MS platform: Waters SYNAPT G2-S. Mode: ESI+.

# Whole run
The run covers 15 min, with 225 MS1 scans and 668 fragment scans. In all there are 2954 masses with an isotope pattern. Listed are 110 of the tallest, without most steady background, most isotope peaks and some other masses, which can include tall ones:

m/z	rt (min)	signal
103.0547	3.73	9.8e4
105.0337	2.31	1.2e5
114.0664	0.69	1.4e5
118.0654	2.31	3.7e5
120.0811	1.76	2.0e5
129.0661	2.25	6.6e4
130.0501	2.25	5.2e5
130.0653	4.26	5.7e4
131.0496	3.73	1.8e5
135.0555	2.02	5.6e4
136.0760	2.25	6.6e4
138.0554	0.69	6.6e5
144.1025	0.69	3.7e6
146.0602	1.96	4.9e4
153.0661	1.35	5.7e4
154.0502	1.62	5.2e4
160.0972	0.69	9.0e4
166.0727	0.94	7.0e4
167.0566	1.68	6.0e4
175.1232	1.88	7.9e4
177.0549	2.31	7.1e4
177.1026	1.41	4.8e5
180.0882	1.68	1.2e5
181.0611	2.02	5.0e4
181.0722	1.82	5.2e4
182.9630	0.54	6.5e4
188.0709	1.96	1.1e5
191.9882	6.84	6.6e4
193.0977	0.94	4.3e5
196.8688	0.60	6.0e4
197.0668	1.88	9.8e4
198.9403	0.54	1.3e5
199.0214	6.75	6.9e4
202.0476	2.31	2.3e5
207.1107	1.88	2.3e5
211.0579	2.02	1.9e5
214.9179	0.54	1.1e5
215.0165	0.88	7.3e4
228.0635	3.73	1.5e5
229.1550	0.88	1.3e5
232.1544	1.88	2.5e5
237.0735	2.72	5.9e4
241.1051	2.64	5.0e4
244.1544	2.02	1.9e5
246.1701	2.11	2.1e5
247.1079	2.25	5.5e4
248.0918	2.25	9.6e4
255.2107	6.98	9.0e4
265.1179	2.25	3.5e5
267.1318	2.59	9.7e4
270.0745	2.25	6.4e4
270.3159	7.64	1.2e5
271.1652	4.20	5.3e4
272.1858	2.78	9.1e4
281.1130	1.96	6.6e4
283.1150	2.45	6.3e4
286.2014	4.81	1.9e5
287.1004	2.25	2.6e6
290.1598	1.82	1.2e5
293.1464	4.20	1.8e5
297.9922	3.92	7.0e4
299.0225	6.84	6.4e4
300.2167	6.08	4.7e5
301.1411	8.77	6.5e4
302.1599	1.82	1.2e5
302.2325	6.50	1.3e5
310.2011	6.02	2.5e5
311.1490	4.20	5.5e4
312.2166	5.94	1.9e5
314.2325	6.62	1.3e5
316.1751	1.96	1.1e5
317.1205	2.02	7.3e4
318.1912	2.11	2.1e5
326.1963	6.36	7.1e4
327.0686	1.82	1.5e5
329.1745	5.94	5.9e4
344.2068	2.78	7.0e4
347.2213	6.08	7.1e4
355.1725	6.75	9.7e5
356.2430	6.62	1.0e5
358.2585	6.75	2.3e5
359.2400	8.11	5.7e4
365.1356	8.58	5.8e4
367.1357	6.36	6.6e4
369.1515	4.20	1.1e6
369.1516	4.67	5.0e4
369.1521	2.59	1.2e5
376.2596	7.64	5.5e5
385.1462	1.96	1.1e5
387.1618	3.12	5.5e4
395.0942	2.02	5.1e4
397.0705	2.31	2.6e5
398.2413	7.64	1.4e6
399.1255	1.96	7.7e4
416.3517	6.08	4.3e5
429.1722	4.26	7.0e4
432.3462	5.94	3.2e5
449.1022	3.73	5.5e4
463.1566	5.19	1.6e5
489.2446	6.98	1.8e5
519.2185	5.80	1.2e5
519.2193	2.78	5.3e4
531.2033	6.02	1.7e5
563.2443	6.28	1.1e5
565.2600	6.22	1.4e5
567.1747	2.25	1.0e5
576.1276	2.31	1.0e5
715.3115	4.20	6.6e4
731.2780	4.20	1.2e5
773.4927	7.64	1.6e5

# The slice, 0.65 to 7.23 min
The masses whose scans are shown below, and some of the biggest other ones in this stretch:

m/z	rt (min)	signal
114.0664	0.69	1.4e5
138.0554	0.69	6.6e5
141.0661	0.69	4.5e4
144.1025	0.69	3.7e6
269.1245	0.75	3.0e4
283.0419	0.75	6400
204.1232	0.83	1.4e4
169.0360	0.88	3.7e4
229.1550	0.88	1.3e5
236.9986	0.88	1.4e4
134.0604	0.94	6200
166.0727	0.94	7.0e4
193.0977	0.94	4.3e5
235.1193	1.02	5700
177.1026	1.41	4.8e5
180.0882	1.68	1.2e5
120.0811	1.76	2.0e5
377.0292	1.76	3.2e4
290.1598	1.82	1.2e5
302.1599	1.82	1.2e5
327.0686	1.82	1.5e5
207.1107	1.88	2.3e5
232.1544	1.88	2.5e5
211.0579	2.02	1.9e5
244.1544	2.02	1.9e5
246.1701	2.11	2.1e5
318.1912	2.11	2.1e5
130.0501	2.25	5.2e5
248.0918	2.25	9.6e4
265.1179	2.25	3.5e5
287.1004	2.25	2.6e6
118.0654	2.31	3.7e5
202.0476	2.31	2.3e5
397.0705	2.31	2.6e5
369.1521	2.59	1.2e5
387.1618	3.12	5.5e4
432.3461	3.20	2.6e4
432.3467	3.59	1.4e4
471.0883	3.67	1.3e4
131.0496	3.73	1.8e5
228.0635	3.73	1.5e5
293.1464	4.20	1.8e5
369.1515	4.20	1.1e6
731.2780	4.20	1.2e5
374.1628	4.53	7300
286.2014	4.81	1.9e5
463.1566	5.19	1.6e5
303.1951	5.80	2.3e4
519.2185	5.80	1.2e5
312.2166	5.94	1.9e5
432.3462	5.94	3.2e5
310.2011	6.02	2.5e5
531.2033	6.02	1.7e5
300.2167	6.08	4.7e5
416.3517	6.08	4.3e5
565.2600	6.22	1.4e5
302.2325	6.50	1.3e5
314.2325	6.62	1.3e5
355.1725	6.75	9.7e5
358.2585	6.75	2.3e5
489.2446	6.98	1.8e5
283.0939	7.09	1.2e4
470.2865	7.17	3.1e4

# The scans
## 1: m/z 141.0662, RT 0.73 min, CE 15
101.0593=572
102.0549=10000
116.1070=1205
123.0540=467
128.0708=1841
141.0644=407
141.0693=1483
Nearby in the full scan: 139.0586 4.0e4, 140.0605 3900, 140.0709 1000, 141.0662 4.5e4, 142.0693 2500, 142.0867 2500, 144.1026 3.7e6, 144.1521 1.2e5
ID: The ion is C6H9N2O2+. This scan alone may not settle the call.

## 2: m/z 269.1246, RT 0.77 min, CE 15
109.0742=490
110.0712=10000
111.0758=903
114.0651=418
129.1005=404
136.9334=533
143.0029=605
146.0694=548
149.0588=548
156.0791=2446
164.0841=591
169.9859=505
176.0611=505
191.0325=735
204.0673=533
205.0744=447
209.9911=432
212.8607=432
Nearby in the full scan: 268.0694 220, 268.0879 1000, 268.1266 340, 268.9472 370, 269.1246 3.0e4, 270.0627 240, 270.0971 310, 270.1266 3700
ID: Assigned ions: 114.0651 C4H8N3O+, 110.0712 C5H8N3+. C11H17N4O4+; most likely C11H16N4O4 as [M+H]+. No structure assigned. Likely class: Carboxylic acids and derivatives.
Ranked candidates for C11H16N4O4 [M+H]+: N-Acetyl-L-carnosine, CC(=O)NCCC(=O)NC(Cc1cnc[nH]1)C(=O)O 36% | Hydroxyprolyl-Histidine, O=C(O)C(Cc1cnc[nH]1)NC(=O)C1CC(O)CN1 5% | other 59%

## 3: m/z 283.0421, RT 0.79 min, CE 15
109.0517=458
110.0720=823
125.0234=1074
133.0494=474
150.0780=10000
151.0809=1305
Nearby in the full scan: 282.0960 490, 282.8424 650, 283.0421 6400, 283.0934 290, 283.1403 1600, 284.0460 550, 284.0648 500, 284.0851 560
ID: Formula candidates: C8H15N2O5S2+, score 0.15. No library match.

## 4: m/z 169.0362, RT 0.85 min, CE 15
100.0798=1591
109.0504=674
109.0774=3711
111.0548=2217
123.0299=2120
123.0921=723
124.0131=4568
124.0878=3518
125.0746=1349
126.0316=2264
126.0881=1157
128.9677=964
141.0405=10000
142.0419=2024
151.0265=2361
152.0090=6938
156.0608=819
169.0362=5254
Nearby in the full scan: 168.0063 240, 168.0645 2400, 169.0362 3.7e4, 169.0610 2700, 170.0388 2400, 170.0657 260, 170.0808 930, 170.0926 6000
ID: Mass differences fit NH3 to 152.0090, H2O to 151.0265, CO to 141.0405, HNCO to 126.0316. Tentatively Uric acid, O=c1[nH]c(=O)c2[nH]c(O)nc2[nH]1 (C5H4N4O3, [M+H]+). This scan alone may not settle the call.
Ranked candidates for C5H4N4O3 [M+H]+: Uric acid, O=c1[nH]c(=O)c2[nH]c(O)nc2[nH]1 57% | 2,4-dihydro-1H-pyrazolo[4,3-d]pyrimidine-3,5,7-trione, O=c1[nH]c(=O)c2[nH][nH]c(=O)c2[nH]1 4% | other 39%

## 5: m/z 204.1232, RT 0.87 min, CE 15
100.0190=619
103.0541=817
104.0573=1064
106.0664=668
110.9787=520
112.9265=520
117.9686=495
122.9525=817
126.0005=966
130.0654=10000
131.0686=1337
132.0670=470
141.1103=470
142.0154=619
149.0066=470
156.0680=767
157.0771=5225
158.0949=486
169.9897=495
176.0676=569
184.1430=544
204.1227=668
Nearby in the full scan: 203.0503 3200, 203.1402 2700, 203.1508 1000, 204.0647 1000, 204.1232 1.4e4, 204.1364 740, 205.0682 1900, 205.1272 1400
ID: Fragment formulas: 132.0670 C5H10NO3+, 106.0664 C7H8N+, 103.0541 C8H7+. Ion formula probably C9H18NO4+.

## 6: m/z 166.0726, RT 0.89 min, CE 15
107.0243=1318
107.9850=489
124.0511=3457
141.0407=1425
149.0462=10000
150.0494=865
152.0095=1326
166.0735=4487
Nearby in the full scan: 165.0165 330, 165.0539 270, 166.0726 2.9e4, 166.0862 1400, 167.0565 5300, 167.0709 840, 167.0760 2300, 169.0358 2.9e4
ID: Mass differences fit NH3 to 149.0462. C6H8N5O+; most likely C6H7N5O as [M+H]+. No structure assigned. Likely class: Imidazopyrimidines. This scan alone may not settle the call.
Ranked candidates for C6H7N5O [M+H]+: 1-Methylguanine, Cn1c(N)nc2nc[nH]c2c1=O 26% | 7-MeG, Cn1cnc2nc(N)nc(O)c21 6% | 2-amino-9-methanidyl-1,9-dihydropurin-9-ium-6-one, [CH2-][NH+]1C=Nc2c1nc(N)[nH]c2=O 5% | other 63%

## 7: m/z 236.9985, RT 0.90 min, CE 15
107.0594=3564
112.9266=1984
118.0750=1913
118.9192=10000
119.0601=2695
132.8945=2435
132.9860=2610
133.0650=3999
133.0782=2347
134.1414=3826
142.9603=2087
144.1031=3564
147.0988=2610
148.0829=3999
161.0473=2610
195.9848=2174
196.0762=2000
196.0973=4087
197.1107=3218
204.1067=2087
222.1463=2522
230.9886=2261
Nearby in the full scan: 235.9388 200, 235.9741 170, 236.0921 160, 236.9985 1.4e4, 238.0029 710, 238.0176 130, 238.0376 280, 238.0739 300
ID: Formula: undetermined. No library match.

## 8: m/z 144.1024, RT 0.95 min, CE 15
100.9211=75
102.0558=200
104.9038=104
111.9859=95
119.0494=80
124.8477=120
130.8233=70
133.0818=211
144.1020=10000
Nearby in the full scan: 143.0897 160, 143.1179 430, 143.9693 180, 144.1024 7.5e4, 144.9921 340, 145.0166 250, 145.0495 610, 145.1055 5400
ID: Mass differences fit C3H6 to 102.0558. The ion is C7H14NO2+. This scan alone may not settle the call.

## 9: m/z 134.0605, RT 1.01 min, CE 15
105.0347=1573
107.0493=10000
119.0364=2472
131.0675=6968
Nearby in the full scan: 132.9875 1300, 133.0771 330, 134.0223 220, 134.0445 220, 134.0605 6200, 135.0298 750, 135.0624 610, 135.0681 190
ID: Fragment formulas: 107.0493 C7H7O+, 105.0347 C7H5O+. The ion is C8H8NO+.

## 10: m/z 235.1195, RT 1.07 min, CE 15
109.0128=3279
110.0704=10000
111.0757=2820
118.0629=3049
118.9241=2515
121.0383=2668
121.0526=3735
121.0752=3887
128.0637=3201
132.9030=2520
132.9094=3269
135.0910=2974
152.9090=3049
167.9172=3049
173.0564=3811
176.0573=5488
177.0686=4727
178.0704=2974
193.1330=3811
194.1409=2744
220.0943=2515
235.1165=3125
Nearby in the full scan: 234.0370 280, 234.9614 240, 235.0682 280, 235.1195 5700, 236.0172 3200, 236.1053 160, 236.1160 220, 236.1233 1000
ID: The ion is C11H15N4O2+. This scan alone may not settle the call. Some main peaks are unassigned, so the spectrum may be mixed.

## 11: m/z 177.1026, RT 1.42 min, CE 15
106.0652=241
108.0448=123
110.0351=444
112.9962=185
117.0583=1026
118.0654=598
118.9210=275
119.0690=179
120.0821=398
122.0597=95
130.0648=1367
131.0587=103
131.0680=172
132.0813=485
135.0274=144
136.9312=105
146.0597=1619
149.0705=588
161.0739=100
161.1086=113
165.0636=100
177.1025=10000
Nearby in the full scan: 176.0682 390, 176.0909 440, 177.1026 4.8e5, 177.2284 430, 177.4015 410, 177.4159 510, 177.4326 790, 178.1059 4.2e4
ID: Peaks explained: 149.0705 C8H9N2O+, 146.0597 C9H8NO+, 132.0813 C9H10N+, 130.0648 C9H8N+, 120.0821 C8H10N+, 118.0654 C8H8N+. C10H13N2O+; most likely C10H12N2O as [M+H]+. No structure assigned.
Ranked candidates for C10H12N2O [M+H]+: cotinine, CN1C(=O)CCC1c1cccnc1 21% | other 79%

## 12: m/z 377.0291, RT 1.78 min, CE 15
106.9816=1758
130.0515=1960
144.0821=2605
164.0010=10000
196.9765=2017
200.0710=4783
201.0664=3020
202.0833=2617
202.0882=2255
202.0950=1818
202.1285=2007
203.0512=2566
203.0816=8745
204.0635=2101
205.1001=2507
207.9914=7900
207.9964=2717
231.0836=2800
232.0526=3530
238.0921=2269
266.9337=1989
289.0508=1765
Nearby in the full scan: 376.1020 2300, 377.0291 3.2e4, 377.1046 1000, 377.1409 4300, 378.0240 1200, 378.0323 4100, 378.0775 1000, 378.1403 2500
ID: Fragments with one fitting formula: 144.0821 C10H10N+. Formula: undetermined. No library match.

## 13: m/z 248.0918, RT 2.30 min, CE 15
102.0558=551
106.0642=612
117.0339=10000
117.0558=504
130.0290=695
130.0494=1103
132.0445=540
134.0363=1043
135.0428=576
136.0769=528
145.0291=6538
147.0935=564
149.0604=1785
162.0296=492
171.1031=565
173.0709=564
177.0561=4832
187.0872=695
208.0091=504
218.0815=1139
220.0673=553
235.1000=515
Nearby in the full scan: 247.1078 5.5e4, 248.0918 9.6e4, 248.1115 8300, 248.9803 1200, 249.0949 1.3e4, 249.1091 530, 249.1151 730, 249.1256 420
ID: Peaks explained: 177.0561 C10H9O3+, 145.0291 C9H5O2+, 117.0339 C8H5O+. C13H14NO4+; most likely C13H13NO4 as [M+H]+. No structure assigned.
Ranked candidates for C13H13NO4 [M+H]+: 2-cyanoethyl (E)-3-(4-hydroxy-3-methoxyphenyl)prop-2-enoate, COc1cc(C=CC(=O)OCCC#N)ccc1O 22% | C=CC(=O)NC(=O)C=Cc1ccc(O)c(OC)c1 (in silico) 4% | other 74%

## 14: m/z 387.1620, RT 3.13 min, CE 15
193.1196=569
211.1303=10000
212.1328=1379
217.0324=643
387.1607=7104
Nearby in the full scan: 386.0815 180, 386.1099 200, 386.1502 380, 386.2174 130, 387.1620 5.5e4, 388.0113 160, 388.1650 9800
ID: Fragments: 217.0324 C6H10NaO7+, 211.1303 C10H20NaO3+. C16H28NaO9+; most likely C16H28O9 as [M+Na]+. No structure assigned.

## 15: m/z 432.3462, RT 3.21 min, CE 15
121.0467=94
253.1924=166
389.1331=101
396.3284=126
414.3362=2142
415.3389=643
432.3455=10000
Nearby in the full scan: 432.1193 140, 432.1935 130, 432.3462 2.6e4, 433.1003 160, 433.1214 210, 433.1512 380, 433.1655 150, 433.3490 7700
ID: Mass differences fit H2O to 414.3362. Assigned ions: 414.3362 C27H44NO2+, 396.3284 C27H42NO+. Ion formula probably C27H46NO3+.

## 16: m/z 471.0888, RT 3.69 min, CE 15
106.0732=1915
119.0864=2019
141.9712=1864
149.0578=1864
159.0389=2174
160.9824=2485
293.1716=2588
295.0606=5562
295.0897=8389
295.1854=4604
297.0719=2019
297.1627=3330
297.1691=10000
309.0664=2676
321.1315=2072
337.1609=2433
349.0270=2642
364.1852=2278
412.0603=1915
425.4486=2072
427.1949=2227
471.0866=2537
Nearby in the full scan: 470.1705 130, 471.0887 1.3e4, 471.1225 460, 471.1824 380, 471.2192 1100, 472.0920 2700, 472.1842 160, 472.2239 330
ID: Ion formula probably C21H20NaO11+. This scan alone may not settle the call. Some main peaks are unassigned, so the spectrum may be mixed.

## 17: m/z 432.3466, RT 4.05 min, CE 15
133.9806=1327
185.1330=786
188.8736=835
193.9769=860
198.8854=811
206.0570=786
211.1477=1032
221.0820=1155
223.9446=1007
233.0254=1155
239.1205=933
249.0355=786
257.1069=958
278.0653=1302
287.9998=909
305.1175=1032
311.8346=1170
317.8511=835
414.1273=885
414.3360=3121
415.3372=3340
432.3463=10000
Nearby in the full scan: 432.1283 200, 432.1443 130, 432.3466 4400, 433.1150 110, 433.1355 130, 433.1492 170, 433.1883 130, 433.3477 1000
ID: Mass differences fit H2O to 414.3360. Peaks explained: 414.3360 C27H44NO2+, 211.1477 C16H19+. Ion formula probably C27H46NO3+.

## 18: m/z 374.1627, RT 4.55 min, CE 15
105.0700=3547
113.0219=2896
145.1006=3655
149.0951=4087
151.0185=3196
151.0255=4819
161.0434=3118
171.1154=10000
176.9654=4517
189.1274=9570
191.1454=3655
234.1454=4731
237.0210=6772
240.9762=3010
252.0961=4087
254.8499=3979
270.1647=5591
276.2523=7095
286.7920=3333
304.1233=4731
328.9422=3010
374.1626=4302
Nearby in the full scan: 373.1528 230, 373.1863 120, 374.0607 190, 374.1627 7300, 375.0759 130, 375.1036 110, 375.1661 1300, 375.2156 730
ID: Fragments with one fitting formula: 105.0700 C8H9+. Formula: undetermined. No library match.

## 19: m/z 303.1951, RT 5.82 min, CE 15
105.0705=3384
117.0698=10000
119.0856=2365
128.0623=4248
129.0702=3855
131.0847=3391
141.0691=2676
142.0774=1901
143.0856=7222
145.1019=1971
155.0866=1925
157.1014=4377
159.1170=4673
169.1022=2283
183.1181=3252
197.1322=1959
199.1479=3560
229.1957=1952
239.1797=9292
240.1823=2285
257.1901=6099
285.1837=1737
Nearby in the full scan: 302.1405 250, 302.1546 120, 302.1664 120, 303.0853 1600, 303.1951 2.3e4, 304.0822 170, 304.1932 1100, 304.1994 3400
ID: The ion is C19H27O3+.

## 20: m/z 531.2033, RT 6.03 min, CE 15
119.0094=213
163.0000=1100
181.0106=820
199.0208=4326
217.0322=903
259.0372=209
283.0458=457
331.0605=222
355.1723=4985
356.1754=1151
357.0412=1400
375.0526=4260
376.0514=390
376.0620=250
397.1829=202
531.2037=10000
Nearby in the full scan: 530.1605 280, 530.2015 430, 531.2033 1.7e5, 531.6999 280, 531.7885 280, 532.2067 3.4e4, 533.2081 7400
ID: Fragment formulas: 375.0526 C12H16NaO12+, 357.0412 C12H14NaO11+, 199.0208 C6H8NaO6+, 163.0000 C6H4NaO4+. C22H36NaO13+; most likely C22H36O13 as [M+Na]+. No structure assigned.

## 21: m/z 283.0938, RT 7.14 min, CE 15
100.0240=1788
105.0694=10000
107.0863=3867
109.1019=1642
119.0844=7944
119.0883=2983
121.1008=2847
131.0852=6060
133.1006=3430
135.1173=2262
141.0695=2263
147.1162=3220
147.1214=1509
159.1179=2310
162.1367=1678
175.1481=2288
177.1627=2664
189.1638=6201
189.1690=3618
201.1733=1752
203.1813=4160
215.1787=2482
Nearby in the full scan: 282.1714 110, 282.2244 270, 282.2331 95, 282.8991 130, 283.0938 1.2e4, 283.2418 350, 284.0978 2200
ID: Fragments with one fitting formula: 159.1179 C12H15+, 109.1019 C8H13+, 107.0863 C8H11+. Formula: undetermined. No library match.

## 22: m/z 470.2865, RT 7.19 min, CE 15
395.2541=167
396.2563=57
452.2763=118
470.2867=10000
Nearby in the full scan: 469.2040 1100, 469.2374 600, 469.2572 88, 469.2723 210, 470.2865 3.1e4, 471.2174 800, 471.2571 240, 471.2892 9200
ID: Assigned ions: 452.2763 C26H39NNaO4+, 395.2541 C24H36NaO3+. C26H41NNaO5+; most likely C26H41NO5 as [M+Na]+. No structure assigned. Likely class: Steroids and steroid derivatives.
Ranked candidates for C26H41NO5 [M+Na]+: CC(CCC(=O)NCC(=O)O)C1CCC2C3CCC4CC(=O)CCC4(C)C3CC(O)C12C (in silico) 13% | 7-oxo-glycolithocholate, CC(CCC(=O)NCC(=O)O)C1CCC2C3C(=O)CC4CC(O)CCC4(C)C3CCC12C 3% | other 84%

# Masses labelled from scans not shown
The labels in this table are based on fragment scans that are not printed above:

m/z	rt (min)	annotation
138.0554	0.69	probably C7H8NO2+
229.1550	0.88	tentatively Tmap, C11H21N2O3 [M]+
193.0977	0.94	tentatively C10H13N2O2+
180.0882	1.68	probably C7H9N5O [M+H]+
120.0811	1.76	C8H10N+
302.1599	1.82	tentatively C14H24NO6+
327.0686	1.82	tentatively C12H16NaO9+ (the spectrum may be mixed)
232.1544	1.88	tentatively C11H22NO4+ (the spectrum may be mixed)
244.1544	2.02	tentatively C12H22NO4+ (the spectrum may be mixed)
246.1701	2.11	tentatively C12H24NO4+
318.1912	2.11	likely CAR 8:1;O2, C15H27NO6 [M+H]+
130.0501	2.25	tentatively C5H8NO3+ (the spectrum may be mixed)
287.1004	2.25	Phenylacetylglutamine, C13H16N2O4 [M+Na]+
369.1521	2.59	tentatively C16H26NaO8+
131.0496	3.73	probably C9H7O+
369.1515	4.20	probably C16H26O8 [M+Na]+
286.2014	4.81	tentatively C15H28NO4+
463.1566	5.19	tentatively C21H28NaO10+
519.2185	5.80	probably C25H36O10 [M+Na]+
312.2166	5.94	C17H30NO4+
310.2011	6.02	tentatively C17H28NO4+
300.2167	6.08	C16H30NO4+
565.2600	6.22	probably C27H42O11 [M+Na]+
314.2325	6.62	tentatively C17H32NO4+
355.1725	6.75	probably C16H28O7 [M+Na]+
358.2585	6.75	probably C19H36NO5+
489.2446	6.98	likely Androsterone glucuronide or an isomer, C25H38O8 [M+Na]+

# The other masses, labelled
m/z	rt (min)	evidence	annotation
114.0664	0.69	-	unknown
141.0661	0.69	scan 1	probably C6H9N2O2+
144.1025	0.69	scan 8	probably C7H14NO2+
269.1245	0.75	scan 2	probably C11H16N4O4 [M+H]+
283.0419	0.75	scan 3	unknown
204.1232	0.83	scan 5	tentatively C9H18NO4+
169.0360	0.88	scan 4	tentatively Uric acid, C5H4N4O3 [M+H]+
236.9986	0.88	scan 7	unknown
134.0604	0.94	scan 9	C8H8NO+
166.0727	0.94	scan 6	probably C6H7N5O [M+H]+
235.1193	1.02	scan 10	probably C11H15N4O2+ (the spectrum may be mixed)
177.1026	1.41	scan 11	probably C10H12N2O [M+H]+
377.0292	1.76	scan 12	unknown
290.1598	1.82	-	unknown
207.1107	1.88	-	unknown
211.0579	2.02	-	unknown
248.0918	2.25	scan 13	probably C13H13NO4 [M+H]+
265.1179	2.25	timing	probably [M+H]+ of the molecule that gives 287.1004 (Phenylacetylglutamine)
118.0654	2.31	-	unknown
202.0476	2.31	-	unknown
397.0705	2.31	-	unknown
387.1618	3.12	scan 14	probably C16H28O9 [M+Na]+
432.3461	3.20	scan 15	tentatively C27H46NO3+
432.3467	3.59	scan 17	tentatively C27H46NO3+
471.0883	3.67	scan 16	tentatively C21H20NaO11+ (the spectrum may be mixed)
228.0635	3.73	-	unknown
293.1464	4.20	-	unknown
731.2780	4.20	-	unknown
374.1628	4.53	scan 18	unknown
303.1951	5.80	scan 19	C19H27O3+
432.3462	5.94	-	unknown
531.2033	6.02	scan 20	probably C22H36O13 [M+Na]+
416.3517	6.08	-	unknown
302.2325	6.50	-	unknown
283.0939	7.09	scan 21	unknown
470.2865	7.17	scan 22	probably C26H41NO5 [M+Na]+

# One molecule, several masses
- At 2.25 min, 2 masses probably come from one molecule, Phenylacetylglutamine (C13H16N2O4): 287.1004 [M+Na]+ and 265.1179 [M+H]+.